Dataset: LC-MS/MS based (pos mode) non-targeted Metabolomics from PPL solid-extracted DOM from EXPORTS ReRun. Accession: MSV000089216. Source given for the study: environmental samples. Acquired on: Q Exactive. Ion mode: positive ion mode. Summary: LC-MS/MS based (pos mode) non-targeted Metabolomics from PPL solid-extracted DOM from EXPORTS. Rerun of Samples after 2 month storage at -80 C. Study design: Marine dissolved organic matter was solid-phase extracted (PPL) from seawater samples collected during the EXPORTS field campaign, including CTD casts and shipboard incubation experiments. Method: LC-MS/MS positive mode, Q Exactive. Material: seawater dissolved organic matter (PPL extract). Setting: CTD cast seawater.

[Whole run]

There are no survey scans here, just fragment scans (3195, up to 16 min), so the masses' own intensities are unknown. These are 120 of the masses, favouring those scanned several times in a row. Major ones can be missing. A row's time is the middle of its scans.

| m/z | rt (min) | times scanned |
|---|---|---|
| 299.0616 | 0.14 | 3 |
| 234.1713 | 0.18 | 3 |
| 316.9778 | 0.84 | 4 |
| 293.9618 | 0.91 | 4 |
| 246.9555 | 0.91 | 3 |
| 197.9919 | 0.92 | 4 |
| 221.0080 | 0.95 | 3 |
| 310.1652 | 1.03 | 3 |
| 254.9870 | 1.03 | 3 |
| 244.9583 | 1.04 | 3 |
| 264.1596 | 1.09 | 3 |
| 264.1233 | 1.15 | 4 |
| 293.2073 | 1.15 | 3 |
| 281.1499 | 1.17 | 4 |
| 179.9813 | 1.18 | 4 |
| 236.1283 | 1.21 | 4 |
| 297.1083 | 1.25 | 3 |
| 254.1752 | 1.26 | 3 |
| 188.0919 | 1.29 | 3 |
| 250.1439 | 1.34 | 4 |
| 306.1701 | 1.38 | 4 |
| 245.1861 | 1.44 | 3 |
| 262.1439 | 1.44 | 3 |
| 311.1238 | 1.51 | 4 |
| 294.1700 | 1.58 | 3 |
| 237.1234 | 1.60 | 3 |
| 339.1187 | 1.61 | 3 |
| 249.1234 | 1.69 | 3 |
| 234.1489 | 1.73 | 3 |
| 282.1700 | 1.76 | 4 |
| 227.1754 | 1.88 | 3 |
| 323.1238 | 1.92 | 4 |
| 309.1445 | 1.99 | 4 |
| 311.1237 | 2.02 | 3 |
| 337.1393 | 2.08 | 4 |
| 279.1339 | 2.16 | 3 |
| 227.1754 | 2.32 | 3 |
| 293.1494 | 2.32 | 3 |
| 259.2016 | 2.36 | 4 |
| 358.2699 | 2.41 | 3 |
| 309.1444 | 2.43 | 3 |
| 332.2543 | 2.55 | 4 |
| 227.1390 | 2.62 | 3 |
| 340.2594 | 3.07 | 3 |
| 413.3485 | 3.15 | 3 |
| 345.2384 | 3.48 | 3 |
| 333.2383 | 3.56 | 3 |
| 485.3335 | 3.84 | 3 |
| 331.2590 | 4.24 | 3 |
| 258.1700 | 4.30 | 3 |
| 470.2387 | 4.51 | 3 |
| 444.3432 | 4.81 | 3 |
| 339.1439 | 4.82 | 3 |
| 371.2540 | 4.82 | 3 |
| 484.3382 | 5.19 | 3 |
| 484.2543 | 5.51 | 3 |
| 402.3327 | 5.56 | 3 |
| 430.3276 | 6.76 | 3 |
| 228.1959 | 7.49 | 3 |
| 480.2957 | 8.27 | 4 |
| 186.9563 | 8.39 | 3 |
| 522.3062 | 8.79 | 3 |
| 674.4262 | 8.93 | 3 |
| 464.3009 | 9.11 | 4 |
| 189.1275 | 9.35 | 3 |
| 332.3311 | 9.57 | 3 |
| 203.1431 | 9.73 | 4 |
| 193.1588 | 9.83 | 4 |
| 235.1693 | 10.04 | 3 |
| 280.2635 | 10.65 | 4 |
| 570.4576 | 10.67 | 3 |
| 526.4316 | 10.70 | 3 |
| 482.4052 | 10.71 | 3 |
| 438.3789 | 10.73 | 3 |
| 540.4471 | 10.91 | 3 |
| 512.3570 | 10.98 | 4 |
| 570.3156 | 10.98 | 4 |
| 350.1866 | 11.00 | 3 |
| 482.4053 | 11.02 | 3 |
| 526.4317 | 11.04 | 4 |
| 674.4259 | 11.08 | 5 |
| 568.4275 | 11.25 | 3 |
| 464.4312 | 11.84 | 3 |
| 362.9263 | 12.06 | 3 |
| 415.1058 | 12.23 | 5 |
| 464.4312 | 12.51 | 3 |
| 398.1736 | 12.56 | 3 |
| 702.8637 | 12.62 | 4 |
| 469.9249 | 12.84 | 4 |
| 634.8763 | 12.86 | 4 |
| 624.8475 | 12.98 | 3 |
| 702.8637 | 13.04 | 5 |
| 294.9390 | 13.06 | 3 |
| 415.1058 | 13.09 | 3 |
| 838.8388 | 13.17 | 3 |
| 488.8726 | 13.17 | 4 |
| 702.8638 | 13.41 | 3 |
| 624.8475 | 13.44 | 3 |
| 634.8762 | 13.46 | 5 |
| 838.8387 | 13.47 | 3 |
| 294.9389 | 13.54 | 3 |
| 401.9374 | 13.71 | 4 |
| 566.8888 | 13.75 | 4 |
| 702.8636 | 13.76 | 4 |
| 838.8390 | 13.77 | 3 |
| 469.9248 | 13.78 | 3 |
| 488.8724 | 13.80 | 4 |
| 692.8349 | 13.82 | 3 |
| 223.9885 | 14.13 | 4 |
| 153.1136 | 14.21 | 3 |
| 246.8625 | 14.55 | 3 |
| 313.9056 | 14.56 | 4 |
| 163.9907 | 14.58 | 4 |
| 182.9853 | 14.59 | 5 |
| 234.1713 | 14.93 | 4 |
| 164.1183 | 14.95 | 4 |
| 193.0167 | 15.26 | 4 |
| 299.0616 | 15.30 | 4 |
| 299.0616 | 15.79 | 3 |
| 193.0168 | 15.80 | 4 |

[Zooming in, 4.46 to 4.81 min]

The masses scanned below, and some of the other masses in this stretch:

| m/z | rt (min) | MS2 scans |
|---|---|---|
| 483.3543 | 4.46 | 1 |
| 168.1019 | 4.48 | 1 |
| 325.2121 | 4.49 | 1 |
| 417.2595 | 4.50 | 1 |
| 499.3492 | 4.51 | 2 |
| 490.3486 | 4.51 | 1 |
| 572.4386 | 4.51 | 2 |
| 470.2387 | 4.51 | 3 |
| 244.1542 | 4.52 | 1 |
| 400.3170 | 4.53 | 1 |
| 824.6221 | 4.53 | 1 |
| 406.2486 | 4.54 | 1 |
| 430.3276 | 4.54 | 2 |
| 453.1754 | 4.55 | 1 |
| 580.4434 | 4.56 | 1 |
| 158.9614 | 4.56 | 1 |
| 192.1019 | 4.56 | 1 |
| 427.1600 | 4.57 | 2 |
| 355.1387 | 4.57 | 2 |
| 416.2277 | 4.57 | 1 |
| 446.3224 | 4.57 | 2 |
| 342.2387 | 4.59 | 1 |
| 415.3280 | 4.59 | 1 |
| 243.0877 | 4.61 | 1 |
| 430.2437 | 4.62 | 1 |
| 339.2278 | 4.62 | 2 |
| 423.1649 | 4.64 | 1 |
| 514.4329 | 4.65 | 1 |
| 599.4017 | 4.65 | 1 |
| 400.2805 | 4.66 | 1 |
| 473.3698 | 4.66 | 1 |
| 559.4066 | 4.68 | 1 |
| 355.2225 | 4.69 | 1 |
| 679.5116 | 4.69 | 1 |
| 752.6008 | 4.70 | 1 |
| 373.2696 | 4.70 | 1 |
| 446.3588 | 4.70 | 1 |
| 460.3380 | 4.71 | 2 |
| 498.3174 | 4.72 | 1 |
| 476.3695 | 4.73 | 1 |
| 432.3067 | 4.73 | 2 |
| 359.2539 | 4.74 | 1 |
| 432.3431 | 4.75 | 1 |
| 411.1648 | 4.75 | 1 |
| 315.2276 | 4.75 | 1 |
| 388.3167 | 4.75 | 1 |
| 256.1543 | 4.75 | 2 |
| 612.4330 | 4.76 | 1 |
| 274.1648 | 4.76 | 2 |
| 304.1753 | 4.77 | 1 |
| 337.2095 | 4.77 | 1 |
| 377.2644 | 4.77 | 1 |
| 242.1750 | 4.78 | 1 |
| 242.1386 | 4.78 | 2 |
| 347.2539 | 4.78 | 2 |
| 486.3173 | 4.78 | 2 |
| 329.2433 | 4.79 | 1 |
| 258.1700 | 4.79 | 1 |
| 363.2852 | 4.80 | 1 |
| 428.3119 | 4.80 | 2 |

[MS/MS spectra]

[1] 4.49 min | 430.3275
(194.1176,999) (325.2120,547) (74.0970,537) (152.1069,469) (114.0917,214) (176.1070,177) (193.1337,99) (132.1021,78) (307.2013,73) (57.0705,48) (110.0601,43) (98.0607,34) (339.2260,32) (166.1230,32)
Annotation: Small ions: 132.1021 C6H14NO2+, 114.0917 C6H12NO+, 74.0970 C4H12N+. Formula: undetermined. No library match.

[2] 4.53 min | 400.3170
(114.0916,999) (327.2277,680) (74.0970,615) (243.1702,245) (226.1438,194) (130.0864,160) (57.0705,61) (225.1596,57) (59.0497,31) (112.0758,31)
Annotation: Tentative composition C21H42N3O4+.
Peaks: 57.0705 C4H9+; 74.0970 C4H12N+; 114.0916 C6H12NO+; 130.0864 C6H12NO2+; 225.1596 C12H21N2O2+; 226.1438 C12H20NO3+; 243.1702 C12H23N2O3+

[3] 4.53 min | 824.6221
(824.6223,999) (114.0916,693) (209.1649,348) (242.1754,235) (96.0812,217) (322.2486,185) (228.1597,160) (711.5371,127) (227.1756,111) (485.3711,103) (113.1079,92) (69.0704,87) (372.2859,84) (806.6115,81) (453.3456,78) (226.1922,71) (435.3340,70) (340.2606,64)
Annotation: Tentative composition C43H82N7O8+.
Possible structures for C43H81N7O8 [M+H]+ (probability): COC(=O)CCCCCNC(=O)CCCCCNC(=O)CCCCCNC(=O)CCCCCNC(=O)CCCCCNC(=O)CCCCCNC(=O)CCCCCN (in silico), p=0.10; other, p=0.90
Peaks: 69.0704 C5H9+; 96.0812 C6H10N+; 113.1079 C6H13N2+; 114.0916 C6H12NO+; 209.1649 C12H21N2O+; 226.1922 C12H24N3O+; 227.1756 C12H23N2O2+; 228.1597 C12H22NO3+; 242.1754 C13H24NO3+; 322.2486 C16H30N6O+•; 340.2606 C18H34N3O3+; 372.2859 C19H38N3O4+; 453.3456 C24H45N4O4+; 485.3711 C25H49N4O5+; 806.6115 C43H80N7O7+; 824.6223 precursor

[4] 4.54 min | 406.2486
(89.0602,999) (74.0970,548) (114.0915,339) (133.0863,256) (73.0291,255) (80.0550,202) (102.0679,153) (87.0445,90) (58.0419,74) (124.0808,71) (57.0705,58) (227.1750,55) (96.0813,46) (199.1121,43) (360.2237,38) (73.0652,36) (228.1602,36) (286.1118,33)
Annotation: Small ions: 133.0863 C6H13O3+, 114.0915 C6H12NO+, 89.0602 C4H9O2+, 87.0445 C4H7O2+, 74.0970 C4H12N+, 57.0705 C4H9+. Formula: undetermined. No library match.

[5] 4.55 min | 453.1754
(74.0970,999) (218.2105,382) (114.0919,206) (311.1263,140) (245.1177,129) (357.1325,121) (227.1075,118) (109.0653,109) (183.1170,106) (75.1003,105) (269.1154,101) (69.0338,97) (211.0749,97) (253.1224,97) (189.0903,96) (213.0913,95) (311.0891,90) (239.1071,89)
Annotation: Tentative composition C22H29O10+. A better scan would help confirm this. Much of the strong signal is not assigned to this ion.

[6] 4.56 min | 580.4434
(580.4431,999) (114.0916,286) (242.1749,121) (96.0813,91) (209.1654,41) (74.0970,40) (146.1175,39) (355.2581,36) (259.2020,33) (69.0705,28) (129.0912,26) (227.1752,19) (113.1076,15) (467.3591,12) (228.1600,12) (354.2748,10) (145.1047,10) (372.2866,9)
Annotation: Small ions: 146.1175 C7H16NO2+, 129.0912 C7H13O2+, 114.0916 C6H12NO+, 113.1076 C6H13N2+, 96.0813 C6H10N+, 74.0970 C4H12N+, 69.0705 C5H9+. Ranked ion formulas (unconfirmed): C31H58N5O5+ 0.26. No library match.

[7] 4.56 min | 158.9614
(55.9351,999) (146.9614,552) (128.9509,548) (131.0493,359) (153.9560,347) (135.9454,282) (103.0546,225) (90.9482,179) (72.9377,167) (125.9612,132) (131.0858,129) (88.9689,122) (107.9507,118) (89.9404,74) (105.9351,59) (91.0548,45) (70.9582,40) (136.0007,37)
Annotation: Reads as salt cluster ion.

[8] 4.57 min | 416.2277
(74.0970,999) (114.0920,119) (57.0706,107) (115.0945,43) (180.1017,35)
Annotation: Tentative composition C20H34NO8+. A better scan would help confirm this.
Peaks: 57.0706 C4H9+; 74.0970 C4H12N+; 114.0920 C6H12NO+

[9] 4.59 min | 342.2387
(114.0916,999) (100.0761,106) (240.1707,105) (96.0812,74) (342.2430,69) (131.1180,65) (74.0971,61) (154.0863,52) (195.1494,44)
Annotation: Ion C17H32N3O4+, likely [M+H]+ of C17H31N3O4; structure open.
Peaks: 74.0971 C4H12N+; 96.0812 C6H10N+; 100.0761 C5H10NO+; 114.0916 C6H12NO+; 131.1180 C6H15N2O+; 154.0863 C8H12NO2+; 195.1494 C11H19N2O+; 240.1707 C12H22N3O2+; 342.2430 precursor

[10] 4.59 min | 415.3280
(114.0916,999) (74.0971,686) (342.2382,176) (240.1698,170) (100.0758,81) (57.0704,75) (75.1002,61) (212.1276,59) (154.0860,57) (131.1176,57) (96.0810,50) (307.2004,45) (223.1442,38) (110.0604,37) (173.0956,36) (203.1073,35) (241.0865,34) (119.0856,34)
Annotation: Small ions: 114.0916 C6H12NO+, 100.0758 C5H10NO+, 74.0971 C4H12N+, 57.0704 C4H9+. Ranked ion formulas (unconfirmed): C21H43N4O4+ 0.11. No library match.

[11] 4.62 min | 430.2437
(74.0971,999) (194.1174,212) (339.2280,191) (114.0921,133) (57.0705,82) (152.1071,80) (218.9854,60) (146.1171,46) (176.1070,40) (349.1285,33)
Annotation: Small ions: 152.1071 C9H14NO+, 114.0921 C6H12NO+, 74.0971 C4H12N+, 57.0705 C4H9+. Formula: undetermined. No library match.

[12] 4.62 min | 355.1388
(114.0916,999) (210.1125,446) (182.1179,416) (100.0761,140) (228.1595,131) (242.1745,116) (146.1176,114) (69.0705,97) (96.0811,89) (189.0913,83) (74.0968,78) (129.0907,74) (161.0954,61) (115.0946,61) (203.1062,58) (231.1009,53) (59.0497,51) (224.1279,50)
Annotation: Tentative composition C17H23O8+. A better scan would help confirm this. Much of the strong signal is not assigned to this ion.

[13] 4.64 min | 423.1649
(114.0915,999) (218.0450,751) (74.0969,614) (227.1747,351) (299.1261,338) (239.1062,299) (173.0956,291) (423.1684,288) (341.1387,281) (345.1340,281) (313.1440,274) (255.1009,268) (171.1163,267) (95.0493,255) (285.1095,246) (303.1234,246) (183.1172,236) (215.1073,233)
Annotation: Composition C21H27O9+; not identified further. A better scan would help confirm this.

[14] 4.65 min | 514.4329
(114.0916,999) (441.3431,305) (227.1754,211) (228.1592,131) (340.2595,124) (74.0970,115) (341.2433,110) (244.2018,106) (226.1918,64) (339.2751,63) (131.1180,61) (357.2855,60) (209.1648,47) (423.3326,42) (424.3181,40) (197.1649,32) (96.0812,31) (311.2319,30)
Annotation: Small ions: 131.1180 C6H15N2O+, 114.0916 C6H12NO+, 74.0970 C4H12N+. Formula: undetermined. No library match.

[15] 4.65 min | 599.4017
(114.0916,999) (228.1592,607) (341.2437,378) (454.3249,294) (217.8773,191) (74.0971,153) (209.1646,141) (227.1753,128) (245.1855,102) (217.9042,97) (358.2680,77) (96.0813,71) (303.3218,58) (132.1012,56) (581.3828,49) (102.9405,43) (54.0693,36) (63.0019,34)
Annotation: [M+H]+ of C30H54N4O8; best candidate, uncertain: O=C(O)CCCCCNC(=O)CCCCCNC(=O)CCCCCNC(=O)CCCCCNC(=O)CCCCC(=O)O. Likely class: Fatty Acyls.
Possible structures for C30H54N4O8 [M+H]+ (probability): O=C(O)CCCCCNC(=O)CCCCCNC(=O)CCCCCNC(=O)CCCCCNC(=O)CCCCC(=O)O, p=0.50; other, p=0.50
Peaks: 74.0971 C4H12N+; 96.0813 C6H10N+; 114.0916 C6H12NO+; 209.1646 C12H21N2O+; 227.1753 C12H23N2O2+; 228.1592 C12H22NO3+; 341.2437 C18H33N2O4+

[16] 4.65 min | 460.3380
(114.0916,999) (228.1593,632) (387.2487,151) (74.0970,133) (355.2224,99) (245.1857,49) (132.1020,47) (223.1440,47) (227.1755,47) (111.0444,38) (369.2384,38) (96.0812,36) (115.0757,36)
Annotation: Tentative composition C23H46N3O6+.
Peaks: 74.0970 C4H12N+; 114.0916 C6H12NO+; 132.1020 C6H14NO2+; 223.1440 C12H19N2O2+; 227.1755 C12H23N2O2+; 228.1593 C12H22NO3+; 245.1857 C12H25N2O3+

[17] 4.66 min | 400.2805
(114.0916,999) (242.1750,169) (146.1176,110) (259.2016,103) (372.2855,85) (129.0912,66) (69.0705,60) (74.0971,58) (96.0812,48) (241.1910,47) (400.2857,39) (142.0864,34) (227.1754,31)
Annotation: Ion C20H38N3O5+, likely [M+H]+ of C20H37N3O5; structure open.
Possible structures for C20H37N3O5 [M+H]+ (probability): COC(=O)CCCCCNC(=O)CCCCCNC(=O)CCCCCNC=O (in silico), p=0.17; other, p=0.83
Peaks: 69.0705 C5H9+; 74.0971 C4H12N+; 96.0812 C6H10N+; 114.0916 C6H12NO+; 129.0912 C7H13O2+; 146.1176 C7H16NO2+; 241.1910 C13H25N2O2+; 242.1750 C13H24NO3+; 259.2016 C13H27N2O3+; 400.2857 precursor

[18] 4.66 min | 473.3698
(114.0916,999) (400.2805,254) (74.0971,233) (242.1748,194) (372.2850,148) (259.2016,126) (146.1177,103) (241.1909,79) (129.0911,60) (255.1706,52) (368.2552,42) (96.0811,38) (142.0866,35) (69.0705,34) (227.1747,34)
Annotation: Small ions: 146.1177 C7H16NO2+, 129.0911 C7H13O2+, 114.0916 C6H12NO+, 74.0971 C4H12N+. Ranked ion formulas (unconfirmed): C24H49N4O5+ 0.11. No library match.

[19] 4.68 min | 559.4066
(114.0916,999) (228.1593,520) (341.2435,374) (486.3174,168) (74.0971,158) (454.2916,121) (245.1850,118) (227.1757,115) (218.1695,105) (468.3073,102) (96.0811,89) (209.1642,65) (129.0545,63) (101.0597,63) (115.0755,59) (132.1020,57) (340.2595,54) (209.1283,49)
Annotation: Ion C28H55N4O7+, likely [M+NH4]+ of C28H51N3O7; structure open.
Peaks: 74.0971 C4H12N+; 96.0811 C6H10N+; 101.0597 C5H9O2+; 114.0916 C6H12NO+; 115.0755 C6H11O2+; 129.0545 C6H9O3+; 132.1020 C6H14NO2+; 209.1283 C11H17N2O2+; 227.1757 C12H23N2O2+; 228.1593 C12H22NO3+; 340.2595 C18H34N3O3+; 341.2435 C18H33N2O4+; 486.3174 C24H44N3O7+

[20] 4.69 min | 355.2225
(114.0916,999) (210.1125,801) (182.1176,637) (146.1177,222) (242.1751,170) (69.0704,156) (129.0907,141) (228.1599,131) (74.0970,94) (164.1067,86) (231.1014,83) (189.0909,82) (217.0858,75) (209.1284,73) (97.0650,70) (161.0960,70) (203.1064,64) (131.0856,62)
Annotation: Composition C18H31N2O5+; not identified further. A better scan would help confirm this.
Possible structures (probability): O=C(O)CCCCC(=O)NCCCCCCNC(=O)CCCCC(=O)O as [M+H-H2O]+, p=0.15; O=C1CCCCC(=O)OC(=O)CCCCC(=O)NCCCCCCN1 as [M+H]+ (in silico), p=0.04; other, p=0.81
Peaks: 69.0704 C5H9+; 74.0970 C4H12N+; 97.0650 C6H9O+; 114.0916 C6H12NO+; 129.0907 C7H13O2+; 131.0856 C10H11+; 146.1177 C7H16NO2+; 161.0960 C11H13O+; 164.1067 C10H14NO+; 182.1176 C10H16NO2+; 189.0909 C12H13O2+; 209.1284 C11H17N2O2+; 210.1125 C11H16NO3+; 228.1599 C12H22NO3+; 242.1751 C13H24NO3+

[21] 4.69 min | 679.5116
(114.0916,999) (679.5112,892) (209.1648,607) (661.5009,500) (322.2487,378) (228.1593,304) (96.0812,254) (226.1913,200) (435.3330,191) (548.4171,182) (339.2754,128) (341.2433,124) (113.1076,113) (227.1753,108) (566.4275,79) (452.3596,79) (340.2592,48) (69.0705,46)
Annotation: Tentative composition C36H67N6O6+. A better scan would help confirm this.
Peaks: 69.0705 C5H9+; 96.0812 C6H10N+; 113.1076 C6H13N2+; 114.0916 C6H12NO+; 209.1648 C12H21N2O+; 226.1913 C12H24N3O+; 227.1753 C12H23N2O2+; 228.1593 C12H22NO3+; 322.2487 C16H30N6O+•; 341.2433 C16H31N5O3+•; 435.3330 C24H43N4O3+; 452.3596 C24H46N5O3+; 548.4171 C30H54N5O4+; 679.5112 precursor

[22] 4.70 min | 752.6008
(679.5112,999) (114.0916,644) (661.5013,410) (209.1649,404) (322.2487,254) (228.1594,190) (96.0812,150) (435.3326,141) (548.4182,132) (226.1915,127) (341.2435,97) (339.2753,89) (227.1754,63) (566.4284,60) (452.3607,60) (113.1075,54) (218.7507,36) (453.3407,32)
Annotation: Small ions: 114.0916 C6H12NO+, 113.1075 C6H13N2+, 96.0812 C6H10N+. Formula: undetermined. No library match.

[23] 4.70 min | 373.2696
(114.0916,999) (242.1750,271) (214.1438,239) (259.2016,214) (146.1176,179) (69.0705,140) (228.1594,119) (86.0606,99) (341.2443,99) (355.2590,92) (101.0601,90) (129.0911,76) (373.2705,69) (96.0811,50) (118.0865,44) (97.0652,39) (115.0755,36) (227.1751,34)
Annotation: Ion C19H37N2O5+, likely [M+H]+ of C19H36N2O5; structure open. Likely class: Fatty Acyls.
Peaks: 69.0705 C5H9+; 86.0606 C4H8NO+; 96.0811 C6H10N+; 101.0601 C5H9O2+; 114.0916 C6H12NO+; 118.0865 C5H12NO2+; 129.0911 C7H13O2+; 146.1176 C7H16NO2+; 214.1438 C11H20NO3+; 228.1594 C12H22NO3+; 242.1750 C13H24NO3+; 259.2016 C13H27N2O3+; 341.2443 C18H33N2O4+; 373.2705 precursor

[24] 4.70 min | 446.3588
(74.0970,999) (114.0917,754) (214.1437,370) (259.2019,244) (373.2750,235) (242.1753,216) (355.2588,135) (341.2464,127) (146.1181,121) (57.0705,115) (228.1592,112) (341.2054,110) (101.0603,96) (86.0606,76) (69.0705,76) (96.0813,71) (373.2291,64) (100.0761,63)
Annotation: Small ions: 146.1181 C7H16NO2+, 114.0917 C6H12NO+, 101.0603 C5H9O2+, 100.0761 C5H10NO+, 96.0813 C6H10N+, 86.0606 C4H8NO+, 74.0970 C4H12N+, 69.0705 C5H9+. Formula: undetermined. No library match.

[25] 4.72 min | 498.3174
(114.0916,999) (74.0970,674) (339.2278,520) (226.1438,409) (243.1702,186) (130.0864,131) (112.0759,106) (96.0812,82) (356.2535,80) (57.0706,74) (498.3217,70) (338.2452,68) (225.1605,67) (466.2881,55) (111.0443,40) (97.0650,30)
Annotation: Tentative composition C25H44N3O7+.
Peaks: 57.0706 C4H9+; 74.0970 C4H12N+; 96.0812 C6H10N+; 111.0443 C6H7O2+; 112.0759 C6H10NO+; 114.0916 C6H12NO+; 130.0864 C6H12NO2+; 225.1605 C12H21N2O2+; 226.1438 C12H20NO3+; 243.1702 C12H23N2O3+; 338.2452 C18H32N3O3+; 339.2278 C18H31N2O4+; 498.3217 precursor

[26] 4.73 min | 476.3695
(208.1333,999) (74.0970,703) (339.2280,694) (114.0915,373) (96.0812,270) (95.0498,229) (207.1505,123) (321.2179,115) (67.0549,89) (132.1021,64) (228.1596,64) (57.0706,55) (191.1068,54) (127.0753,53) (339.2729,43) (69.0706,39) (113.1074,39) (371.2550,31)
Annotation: Small ions: 132.1021 C6H14NO2+, 127.0753 C7H11O2+, 114.0915 C6H12NO+, 96.0812 C6H10N+, 95.0498 C6H7O+, 74.0970 C4H12N+, 67.0549 C5H7+. Ranked ion formulas (unconfirmed): C24H50N3O6+ 0.36. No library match.

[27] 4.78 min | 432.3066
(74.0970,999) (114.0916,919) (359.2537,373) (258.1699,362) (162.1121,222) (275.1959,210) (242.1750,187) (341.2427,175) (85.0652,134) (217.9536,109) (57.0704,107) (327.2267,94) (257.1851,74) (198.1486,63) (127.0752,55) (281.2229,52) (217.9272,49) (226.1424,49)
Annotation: Tentative composition C21H42N3O6+. A better scan would help confirm this.
Peaks: 57.0704 C4H9+; 74.0970 C4H12N+; 85.0652 C5H9O+; 114.0916 C6H12NO+; 127.0752 C7H11O2+; 162.1121 C7H16NO3+; 198.1486 C11H20NO2+; 242.1750 C13H24NO3+; 258.1699 C13H24NO4+; 281.2229 C16H29N2O2+

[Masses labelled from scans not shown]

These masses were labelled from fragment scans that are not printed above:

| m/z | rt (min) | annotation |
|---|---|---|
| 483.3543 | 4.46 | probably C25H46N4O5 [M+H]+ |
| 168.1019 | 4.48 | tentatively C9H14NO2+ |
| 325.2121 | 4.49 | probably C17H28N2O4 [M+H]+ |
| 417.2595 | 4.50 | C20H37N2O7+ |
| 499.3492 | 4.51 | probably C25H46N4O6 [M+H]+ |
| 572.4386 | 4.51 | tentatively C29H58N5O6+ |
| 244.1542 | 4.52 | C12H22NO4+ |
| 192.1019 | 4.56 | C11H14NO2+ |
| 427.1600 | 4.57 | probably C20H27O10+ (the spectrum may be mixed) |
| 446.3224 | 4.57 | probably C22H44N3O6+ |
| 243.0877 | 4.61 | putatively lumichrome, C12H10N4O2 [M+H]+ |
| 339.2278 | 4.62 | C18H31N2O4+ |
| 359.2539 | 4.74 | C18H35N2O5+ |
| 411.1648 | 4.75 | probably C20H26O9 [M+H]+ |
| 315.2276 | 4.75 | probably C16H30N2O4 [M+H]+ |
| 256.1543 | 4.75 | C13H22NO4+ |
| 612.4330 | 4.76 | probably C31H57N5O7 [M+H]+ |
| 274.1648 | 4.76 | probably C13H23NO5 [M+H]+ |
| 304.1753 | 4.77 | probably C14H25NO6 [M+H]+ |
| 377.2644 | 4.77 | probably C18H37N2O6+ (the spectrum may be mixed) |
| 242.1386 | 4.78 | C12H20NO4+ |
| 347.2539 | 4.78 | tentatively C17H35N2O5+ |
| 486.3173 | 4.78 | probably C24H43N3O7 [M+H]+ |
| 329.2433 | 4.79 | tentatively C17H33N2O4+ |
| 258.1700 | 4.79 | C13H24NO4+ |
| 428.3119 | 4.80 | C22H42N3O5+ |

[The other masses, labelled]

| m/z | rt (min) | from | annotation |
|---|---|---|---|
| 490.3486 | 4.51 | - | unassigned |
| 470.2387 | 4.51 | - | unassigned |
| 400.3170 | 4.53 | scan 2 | tentatively C21H42N3O4+ |
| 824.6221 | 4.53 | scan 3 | tentatively C43H82N7O8+ |
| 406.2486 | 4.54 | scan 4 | unassigned |
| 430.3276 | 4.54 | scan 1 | unassigned |
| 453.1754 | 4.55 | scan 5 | tentatively C22H29O10+ (the spectrum may be mixed) |
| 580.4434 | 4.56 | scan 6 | unassigned |
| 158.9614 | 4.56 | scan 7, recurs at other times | probably a salt cluster ion (perhaps background, or a peak's tail) |
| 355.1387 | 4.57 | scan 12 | tentatively C17H23O8+ (the spectrum may be mixed) |
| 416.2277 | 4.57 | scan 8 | tentatively C20H34NO8+ |
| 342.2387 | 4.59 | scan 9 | probably C17H31N3O4 [M+H]+ |
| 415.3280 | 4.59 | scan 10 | unassigned |
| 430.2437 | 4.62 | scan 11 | unassigned |
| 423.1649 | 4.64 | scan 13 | probably C21H27O9+ |
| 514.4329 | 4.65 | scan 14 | unassigned |
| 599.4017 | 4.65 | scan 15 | tentatively O=C(O)CCCCCNC(=O)CCCCCNC(=O)CCCCCNC(=O)CCCCCNC(=O)CCCCC(=O)O, C30H54N4O8 [M+H]+, usually a lab contaminant |
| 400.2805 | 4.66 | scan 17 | probably C20H37N3O5 [M+H]+ |
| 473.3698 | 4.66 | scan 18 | unassigned |
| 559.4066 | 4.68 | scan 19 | probably C28H51N3O7 [M+NH4]+ |
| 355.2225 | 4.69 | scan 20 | probably C18H31N2O5+ |
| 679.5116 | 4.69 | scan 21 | tentatively C36H67N6O6+ |
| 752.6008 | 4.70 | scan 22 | unassigned |
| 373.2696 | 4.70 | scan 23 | probably C19H36N2O5 [M+H]+ |
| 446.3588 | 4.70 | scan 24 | unassigned |
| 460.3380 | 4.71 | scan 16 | tentatively C23H46N3O6+ |
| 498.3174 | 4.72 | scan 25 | tentatively C25H44N3O7+ |
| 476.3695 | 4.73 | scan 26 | unassigned |
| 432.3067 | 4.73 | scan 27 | tentatively C21H42N3O6+ |
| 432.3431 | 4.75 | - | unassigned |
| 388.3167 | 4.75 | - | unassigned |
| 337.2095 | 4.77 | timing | probably [M+Na]+ of the molecule that gives 315.2276 (C16H30N2O4) |
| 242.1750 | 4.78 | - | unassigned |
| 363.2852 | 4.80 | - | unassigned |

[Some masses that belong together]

- At 4.75 min, 2 masses probably come from one molecule, C16H30N2O4: 315.2276 [M+H]+ and 337.2095 [M+Na]+.